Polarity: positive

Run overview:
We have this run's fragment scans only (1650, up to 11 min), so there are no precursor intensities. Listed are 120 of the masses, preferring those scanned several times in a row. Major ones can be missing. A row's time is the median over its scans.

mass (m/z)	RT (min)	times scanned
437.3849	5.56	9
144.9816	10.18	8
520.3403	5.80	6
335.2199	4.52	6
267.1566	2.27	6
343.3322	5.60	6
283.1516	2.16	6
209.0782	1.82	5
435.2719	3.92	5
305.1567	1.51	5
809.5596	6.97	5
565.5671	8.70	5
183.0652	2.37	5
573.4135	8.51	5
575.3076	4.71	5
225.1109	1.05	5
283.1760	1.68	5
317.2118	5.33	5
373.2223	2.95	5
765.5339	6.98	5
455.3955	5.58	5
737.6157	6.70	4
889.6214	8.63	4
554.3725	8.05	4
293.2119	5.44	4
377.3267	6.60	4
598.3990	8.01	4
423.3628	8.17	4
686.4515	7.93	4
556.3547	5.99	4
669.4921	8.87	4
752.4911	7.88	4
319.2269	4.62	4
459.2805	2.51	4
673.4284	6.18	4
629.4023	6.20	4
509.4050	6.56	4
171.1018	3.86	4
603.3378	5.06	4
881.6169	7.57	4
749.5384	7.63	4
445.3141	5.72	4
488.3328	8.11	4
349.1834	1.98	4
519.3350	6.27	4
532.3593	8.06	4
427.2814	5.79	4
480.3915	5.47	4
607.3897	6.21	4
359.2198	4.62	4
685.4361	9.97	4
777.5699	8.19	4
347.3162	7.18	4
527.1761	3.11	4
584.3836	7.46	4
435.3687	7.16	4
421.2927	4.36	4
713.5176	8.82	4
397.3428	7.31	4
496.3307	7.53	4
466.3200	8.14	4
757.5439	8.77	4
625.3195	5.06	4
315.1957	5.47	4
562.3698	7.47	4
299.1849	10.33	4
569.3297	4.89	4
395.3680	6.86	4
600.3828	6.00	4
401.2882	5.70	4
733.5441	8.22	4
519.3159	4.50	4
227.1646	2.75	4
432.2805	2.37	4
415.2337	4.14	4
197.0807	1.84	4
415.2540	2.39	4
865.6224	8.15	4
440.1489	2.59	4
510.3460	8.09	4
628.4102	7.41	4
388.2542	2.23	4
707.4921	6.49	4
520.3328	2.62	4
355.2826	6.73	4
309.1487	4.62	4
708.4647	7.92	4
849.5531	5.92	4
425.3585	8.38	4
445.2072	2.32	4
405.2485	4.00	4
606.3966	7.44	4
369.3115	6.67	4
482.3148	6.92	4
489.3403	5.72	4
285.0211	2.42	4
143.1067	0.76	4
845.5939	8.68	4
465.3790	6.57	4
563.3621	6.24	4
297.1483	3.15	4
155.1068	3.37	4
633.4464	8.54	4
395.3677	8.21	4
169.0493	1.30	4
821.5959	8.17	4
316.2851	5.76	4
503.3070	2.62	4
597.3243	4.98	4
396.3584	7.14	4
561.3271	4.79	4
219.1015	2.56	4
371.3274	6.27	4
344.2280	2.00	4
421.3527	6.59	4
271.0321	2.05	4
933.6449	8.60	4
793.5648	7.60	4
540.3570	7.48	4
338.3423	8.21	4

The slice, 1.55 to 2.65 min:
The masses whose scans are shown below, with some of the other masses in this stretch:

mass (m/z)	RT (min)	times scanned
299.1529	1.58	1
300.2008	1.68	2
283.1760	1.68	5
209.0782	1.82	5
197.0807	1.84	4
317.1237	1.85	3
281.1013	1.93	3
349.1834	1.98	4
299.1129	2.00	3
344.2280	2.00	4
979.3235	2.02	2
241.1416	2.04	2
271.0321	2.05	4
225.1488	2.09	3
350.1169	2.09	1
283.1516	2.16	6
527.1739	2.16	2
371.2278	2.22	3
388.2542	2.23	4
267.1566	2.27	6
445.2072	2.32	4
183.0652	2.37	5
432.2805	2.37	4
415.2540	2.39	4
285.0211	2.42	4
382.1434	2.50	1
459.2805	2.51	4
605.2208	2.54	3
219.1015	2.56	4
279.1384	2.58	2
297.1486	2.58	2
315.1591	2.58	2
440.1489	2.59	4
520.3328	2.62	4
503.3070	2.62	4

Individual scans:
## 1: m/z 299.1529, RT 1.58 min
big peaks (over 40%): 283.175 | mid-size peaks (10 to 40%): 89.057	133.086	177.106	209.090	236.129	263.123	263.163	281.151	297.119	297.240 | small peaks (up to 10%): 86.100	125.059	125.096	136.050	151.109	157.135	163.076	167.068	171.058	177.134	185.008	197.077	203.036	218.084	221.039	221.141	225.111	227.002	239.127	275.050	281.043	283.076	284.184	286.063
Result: By mass alone: 133.086 C6H13O3+, 125.096 C8H13O+.

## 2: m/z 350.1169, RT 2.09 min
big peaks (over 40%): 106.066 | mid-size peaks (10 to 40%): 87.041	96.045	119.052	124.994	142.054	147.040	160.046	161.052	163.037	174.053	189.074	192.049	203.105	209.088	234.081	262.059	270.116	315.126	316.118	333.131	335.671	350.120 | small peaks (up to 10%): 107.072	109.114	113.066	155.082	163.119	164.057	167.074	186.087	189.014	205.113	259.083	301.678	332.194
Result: [M+H]+ of C16H19N3O4S; a weak lead is Ampicillin, CC1(C)SC2C(NC(=O)C(N)c3ccccc3)C(=O)N2C1C(=O)O or something close to it.

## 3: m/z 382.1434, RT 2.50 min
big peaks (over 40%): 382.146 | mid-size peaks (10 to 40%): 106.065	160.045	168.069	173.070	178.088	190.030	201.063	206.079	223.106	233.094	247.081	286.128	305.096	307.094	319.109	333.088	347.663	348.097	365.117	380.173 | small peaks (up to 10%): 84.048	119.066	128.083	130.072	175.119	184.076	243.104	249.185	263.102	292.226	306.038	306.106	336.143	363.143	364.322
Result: Neutral losses: NH3 to 365.117. By mass alone: 106.065 C7H8N+.

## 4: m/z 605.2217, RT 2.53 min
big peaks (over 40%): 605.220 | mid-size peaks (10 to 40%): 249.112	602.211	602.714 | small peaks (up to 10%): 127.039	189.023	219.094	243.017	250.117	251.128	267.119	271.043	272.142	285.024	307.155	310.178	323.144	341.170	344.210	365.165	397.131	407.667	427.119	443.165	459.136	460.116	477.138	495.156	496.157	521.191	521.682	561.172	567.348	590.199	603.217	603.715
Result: Composition C28H38NaO13+; not identified further.

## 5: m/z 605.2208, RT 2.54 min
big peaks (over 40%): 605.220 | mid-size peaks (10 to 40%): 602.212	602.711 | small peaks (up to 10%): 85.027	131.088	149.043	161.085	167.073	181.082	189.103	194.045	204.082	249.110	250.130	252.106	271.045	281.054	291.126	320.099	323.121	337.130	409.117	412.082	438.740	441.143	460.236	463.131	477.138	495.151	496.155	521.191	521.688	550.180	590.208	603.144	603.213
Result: Composition C28H38NaO13+; not identified further.

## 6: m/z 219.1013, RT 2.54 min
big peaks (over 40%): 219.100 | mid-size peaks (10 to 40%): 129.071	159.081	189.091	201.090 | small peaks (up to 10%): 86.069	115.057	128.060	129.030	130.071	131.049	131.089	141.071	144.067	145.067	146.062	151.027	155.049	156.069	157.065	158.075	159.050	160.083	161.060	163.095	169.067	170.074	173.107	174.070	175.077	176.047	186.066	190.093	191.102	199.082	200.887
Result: Composition C13H15O3+; not identified further. A better scan would help confirm this.

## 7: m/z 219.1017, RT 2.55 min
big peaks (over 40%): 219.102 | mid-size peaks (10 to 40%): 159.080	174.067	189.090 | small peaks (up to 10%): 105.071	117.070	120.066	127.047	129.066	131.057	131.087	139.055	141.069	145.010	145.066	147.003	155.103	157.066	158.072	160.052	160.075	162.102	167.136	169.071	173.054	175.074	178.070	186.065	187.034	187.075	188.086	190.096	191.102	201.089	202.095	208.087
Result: Composition C13H15O3+; not identified further. A better scan would help confirm this.
Peak formulas, by exact mass: 105.071 C8H9+ | 117.070 C9H9+ | 139.055 C11H7+ | 141.069 C11H9+ | 159.080 C11H11O+ | 174.067 C11H10O2+• | 187.075 C12H11O2+ | 189.090 C12H13O2+ | 219.102 precursor

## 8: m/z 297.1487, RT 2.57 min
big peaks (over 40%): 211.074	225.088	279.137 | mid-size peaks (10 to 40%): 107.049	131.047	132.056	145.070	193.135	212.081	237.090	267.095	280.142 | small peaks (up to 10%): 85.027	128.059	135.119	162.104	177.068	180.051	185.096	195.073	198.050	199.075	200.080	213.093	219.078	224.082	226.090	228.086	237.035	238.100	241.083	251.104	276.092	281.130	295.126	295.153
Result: Ion C19H21O3+, likely [M+H]+ of C19H20O3; structure open. A better scan would help confirm this.
Peak formulas, by exact mass: 85.027 C4H5O2+ | 107.049 C7H7O+ | 132.056 C9H8O+• | 185.096 C13H13O+ | 199.075 C13H11O2+ | 211.074 C14H11O2+ | 237.090 C16H13O2+ | 279.137 C19H19O2+

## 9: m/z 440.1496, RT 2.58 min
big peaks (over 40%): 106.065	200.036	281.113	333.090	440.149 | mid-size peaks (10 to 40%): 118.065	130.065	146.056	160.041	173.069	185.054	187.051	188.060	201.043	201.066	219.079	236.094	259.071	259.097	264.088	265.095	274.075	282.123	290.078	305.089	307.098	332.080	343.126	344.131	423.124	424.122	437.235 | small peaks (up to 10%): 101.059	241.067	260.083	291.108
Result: Ion C19H26N3O7S+, likely [M+H]+ of C19H25N3O7S; structure open.
Peak formulas, by exact mass: 101.059 C5H9O2+ | 106.065 C7H8N+ | 118.065 C8H8N+ | 130.065 C9H8N+ | 146.056 C4H8N3O3+ | 201.043 C5H13O6S+ | 201.066 C11H9N2O2+ | 236.094 C9H18NO4S+ | 241.067 C15H13OS+ | 259.071 C13H11N2O4+ | 259.097 C15H15O4+ | 264.088 C16H12N2O2+• | 265.095 C13H15NO5+• | 274.075 C11H16NO5S+ | 281.113 C13H17N2O5+ | 282.123 C16H16N3O2+ | 290.078 C15H14O6+• | 305.089 C15H15NO6+• | 332.080 C13H18NO7S+ | 333.090 C16H17N2O4S+ | 440.149 precursor

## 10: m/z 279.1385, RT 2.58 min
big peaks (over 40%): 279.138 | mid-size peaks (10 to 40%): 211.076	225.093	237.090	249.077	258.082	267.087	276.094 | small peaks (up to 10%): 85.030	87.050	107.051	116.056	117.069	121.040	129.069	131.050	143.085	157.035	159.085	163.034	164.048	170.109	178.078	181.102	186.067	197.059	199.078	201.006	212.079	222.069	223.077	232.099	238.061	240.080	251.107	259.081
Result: Comes out with scan 8, and together they fit one molecule, C19H20O3, as [M+H]+ there and [M+H-H2O]+ here. The ion is then C19H19O2+.

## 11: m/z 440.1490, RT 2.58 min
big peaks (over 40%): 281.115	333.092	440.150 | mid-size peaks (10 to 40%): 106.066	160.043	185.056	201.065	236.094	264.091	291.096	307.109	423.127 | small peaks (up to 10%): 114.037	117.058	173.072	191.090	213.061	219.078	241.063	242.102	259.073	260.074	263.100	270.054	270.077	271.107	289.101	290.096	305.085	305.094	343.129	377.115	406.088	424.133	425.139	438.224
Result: Ion C19H26N3O7S+, likely [M+H]+ of C19H25N3O7S; structure open. A better scan would help confirm this.
Peak formulas, by exact mass: 114.037 C5H8NS+ | 160.043 C6H10NO2S+ | 185.056 C7H9N2O4+ | 201.065 C11H9N2O2+ | 236.094 C15H12N2O+• | 241.063 C10H13N2O3S+ | 242.102 C11H16NO5+ | 260.074 C14H14NO2S+ | 264.091 C13H16N2O2S+• | 270.054 C10H12N3O4S+ | 271.107 C15H15N2O3+ | 305.085 C16H17O4S+ | 305.094 C15H17N2O3S+ | 307.109 C18H15N2O3+ | 343.129 C18H19N2O5+ | 377.115 C18H21N2O5S+ | 440.150 precursor

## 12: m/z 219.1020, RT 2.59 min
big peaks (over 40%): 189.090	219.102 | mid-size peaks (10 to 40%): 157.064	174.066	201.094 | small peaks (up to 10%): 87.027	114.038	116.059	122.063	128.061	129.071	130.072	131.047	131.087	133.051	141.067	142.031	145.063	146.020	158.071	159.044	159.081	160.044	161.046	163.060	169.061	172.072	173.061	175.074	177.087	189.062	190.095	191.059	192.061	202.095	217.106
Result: Composition C13H15O3+; not identified further.

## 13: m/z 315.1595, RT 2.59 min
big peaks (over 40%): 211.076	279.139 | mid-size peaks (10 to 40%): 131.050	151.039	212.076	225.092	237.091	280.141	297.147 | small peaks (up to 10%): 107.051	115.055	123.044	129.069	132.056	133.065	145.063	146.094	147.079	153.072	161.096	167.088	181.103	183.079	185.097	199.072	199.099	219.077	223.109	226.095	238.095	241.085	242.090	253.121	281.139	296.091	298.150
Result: [M+H]+ of C19H22O4; a weak lead is Oc1ccc2cc1Oc1ccc(cc1)CCC(O)CC(O)CC2 or something close to it.
Peak formulas, by exact mass: 115.055 C9H7+ | 123.044 C7H7O2+ | 133.065 C9H9O+ | 151.039 C8H7O3+ | 161.096 C11H13O+ | 237.091 C16H13O2+ | 241.085 C15H13O3+ | 253.121 C17H17O2+ | 279.139 C19H19O2+ | 297.147 C19H21O3+
Possible structures for C19H22O4 [M+H]+ (probability): Oc1ccc2cc1Oc1ccc(cc1)CCC(O)CC(O)CC2 (0.27) | Oc1ccc2cc1Oc1ccc(cc1)CCCCC(O)C(O)C2 (in silico) (0.04) | Oc1ccc2cc1Oc1ccc(cc1)C(O)CCCC(O)CC2 (0.04) | Oc1ccc2cc1Oc1ccc(cc1)C(O)CC(O)CCCC2 (0.03) | something else (0.62)

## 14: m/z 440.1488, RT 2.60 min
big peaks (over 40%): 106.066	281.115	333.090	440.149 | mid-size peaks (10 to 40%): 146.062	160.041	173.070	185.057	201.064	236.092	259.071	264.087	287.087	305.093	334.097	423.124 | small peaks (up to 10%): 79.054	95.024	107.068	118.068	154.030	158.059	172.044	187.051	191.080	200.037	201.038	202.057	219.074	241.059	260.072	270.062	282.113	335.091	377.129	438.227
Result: Ion C19H26N3O7S+, likely [M+H]+ of C19H25N3O7S; structure open.
Peak formulas, by exact mass: 79.054 C6H7+ | 95.024 C4H3N2O+ | 106.066 C7H8N+ | 118.068 C5H12NS+ | 158.059 C10H8NO+ | 172.044 C3H10NO7+ | 173.070 C10H9N2O+ | 191.080 C10H11N2O2+ | 201.064 C11H9N2O2+ | 236.092 C12H14NO4+ | 241.059 C13H9N2O3+ | 259.071 C13H11N2O4+ | 264.087 C13H14NO5+ | 287.087 C11H15N2O7+ | 305.093 C18H13N2O3+ | 333.090 C16H17N2O4S+ | 334.097 C16H18N2O4S+• | 335.091 C12H19N2O7S+ | 440.149 precursor

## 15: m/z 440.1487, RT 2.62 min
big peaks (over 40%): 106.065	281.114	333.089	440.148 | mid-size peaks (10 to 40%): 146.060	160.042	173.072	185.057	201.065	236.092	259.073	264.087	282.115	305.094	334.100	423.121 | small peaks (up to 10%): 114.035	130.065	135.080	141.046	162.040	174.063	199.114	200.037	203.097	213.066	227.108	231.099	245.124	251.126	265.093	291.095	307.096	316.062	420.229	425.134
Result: Ion C19H26N3O7S+, likely [M+H]+ of C19H25N3O7S; structure open.
Peak formulas, by exact mass: 106.065 C7H8N+ | 130.065 C9H8N+ | 135.080 C9H11O+ | 146.060 C9H8NO+ | 160.042 C6H10NO2S+ | 162.040 C5H8NO5+ | 200.037 C8H10NO3S+ | 201.065 C11H9N2O2+ | 236.092 C12H14NO4+ | 264.087 C13H14NO5+ | 281.114 C16H15N3O2+• | 291.095 C18H15N2S+ | 305.094 C15H17N2O3S+ | 307.096 C11H19N2O6S+ | 316.062 C16H14NO4S+ | 333.089 C16H17N2O4S+ | 423.121 C19H23N2O7S+ | 440.148 precursor

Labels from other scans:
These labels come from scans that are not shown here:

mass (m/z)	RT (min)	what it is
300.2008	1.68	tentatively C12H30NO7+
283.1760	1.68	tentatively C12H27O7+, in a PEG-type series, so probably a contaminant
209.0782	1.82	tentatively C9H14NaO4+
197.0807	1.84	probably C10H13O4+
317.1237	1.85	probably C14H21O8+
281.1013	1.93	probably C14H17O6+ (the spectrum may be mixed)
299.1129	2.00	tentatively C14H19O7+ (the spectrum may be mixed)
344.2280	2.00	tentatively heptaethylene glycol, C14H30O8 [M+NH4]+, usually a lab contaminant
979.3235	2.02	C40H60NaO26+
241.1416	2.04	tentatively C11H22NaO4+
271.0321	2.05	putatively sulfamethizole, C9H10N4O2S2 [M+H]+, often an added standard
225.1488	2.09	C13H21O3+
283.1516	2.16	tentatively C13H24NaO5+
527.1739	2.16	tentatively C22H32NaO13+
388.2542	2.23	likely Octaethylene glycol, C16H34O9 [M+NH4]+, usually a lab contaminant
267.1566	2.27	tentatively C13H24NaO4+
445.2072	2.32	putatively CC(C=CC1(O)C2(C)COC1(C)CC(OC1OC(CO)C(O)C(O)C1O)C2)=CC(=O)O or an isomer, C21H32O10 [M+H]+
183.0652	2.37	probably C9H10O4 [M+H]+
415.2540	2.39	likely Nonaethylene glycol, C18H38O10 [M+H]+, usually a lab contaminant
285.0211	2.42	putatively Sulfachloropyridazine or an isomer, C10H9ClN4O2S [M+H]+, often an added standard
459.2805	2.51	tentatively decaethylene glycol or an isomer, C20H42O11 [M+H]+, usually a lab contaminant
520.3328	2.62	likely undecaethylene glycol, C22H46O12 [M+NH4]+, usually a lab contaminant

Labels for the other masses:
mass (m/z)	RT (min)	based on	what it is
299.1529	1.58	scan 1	unassigned
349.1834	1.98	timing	probably [M+Na]+ of the molecule that gives 344.2280 (tentatively heptaethylene glycol), usually a lab contaminant
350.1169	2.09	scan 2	tentatively Ampicillin or an isomer, C16H19N3O4S [M+H]+
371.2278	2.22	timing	probably [M+H]+ of the molecule that gives 388.2542 (likely Octaethylene glycol), usually a lab contaminant
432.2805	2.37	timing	probably [M+NH4]+ of the molecule that gives 415.2540 (likely Nonaethylene glycol), usually a lab contaminant
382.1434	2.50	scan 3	unassigned
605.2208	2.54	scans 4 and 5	probably C28H38NaO13+
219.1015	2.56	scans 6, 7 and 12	probably C13H15O3+
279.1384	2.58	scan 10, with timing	probably [M+H-2H2O]+ of the molecule that gives 315.1591 (tentatively Oc1ccc2cc1Oc1ccc(cc1)CCC(O)CC(O)CC2 or an isomer)
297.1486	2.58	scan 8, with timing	probably [M+H-H2O]+ of the molecule that gives 315.1591 (tentatively Oc1ccc2cc1Oc1ccc(cc1)CCC(O)CC(O)CC2 or an isomer)
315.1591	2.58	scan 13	tentatively Oc1ccc2cc1Oc1ccc(cc1)CCC(O)CC(O)CC2 or an isomer, C19H22O4 [M+H]+
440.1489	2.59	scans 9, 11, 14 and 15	probably C19H25N3O7S [M+H]+
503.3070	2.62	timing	probably [M+H]+ of the molecule that gives 520.3328 (likely undecaethylene glycol), usually a lab contaminant

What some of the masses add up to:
- At 2.00 min, 2 masses probably come from one molecule, tentatively heptaethylene glycol (C14H30O8), usually a lab contaminant: 344.2280 [M+NH4]+ and 349.1834 [M+Na]+.
- At 2.23 min, 2 masses probably come from one molecule, likely Octaethylene glycol (C16H34O9), usually a lab contaminant: 388.2542 [M+NH4]+ and 371.2278 [M+H]+.
- At 2.39 min, 2 masses probably come from one molecule, likely Nonaethylene glycol (C18H38O10), usually a lab contaminant: 415.2540 [M+H]+ and 432.2805 [M+NH4]+.
- At 2.58 min, 3 masses probably come from one molecule, tentatively Oc1ccc2cc1Oc1ccc(cc1)CCC(O)CC(O)CC2 or an isomer (C19H22O4): 315.1591 [M+H]+, 297.1486 [M+H-H2O]+ and 279.1384 [M+H-2H2O]+.
- At 2.62 min, 2 masses probably come from one molecule, likely undecaethylene glycol (C22H46O12), usually a lab contaminant: 520.3328 [M+NH4]+ and 503.3070 [M+H]+.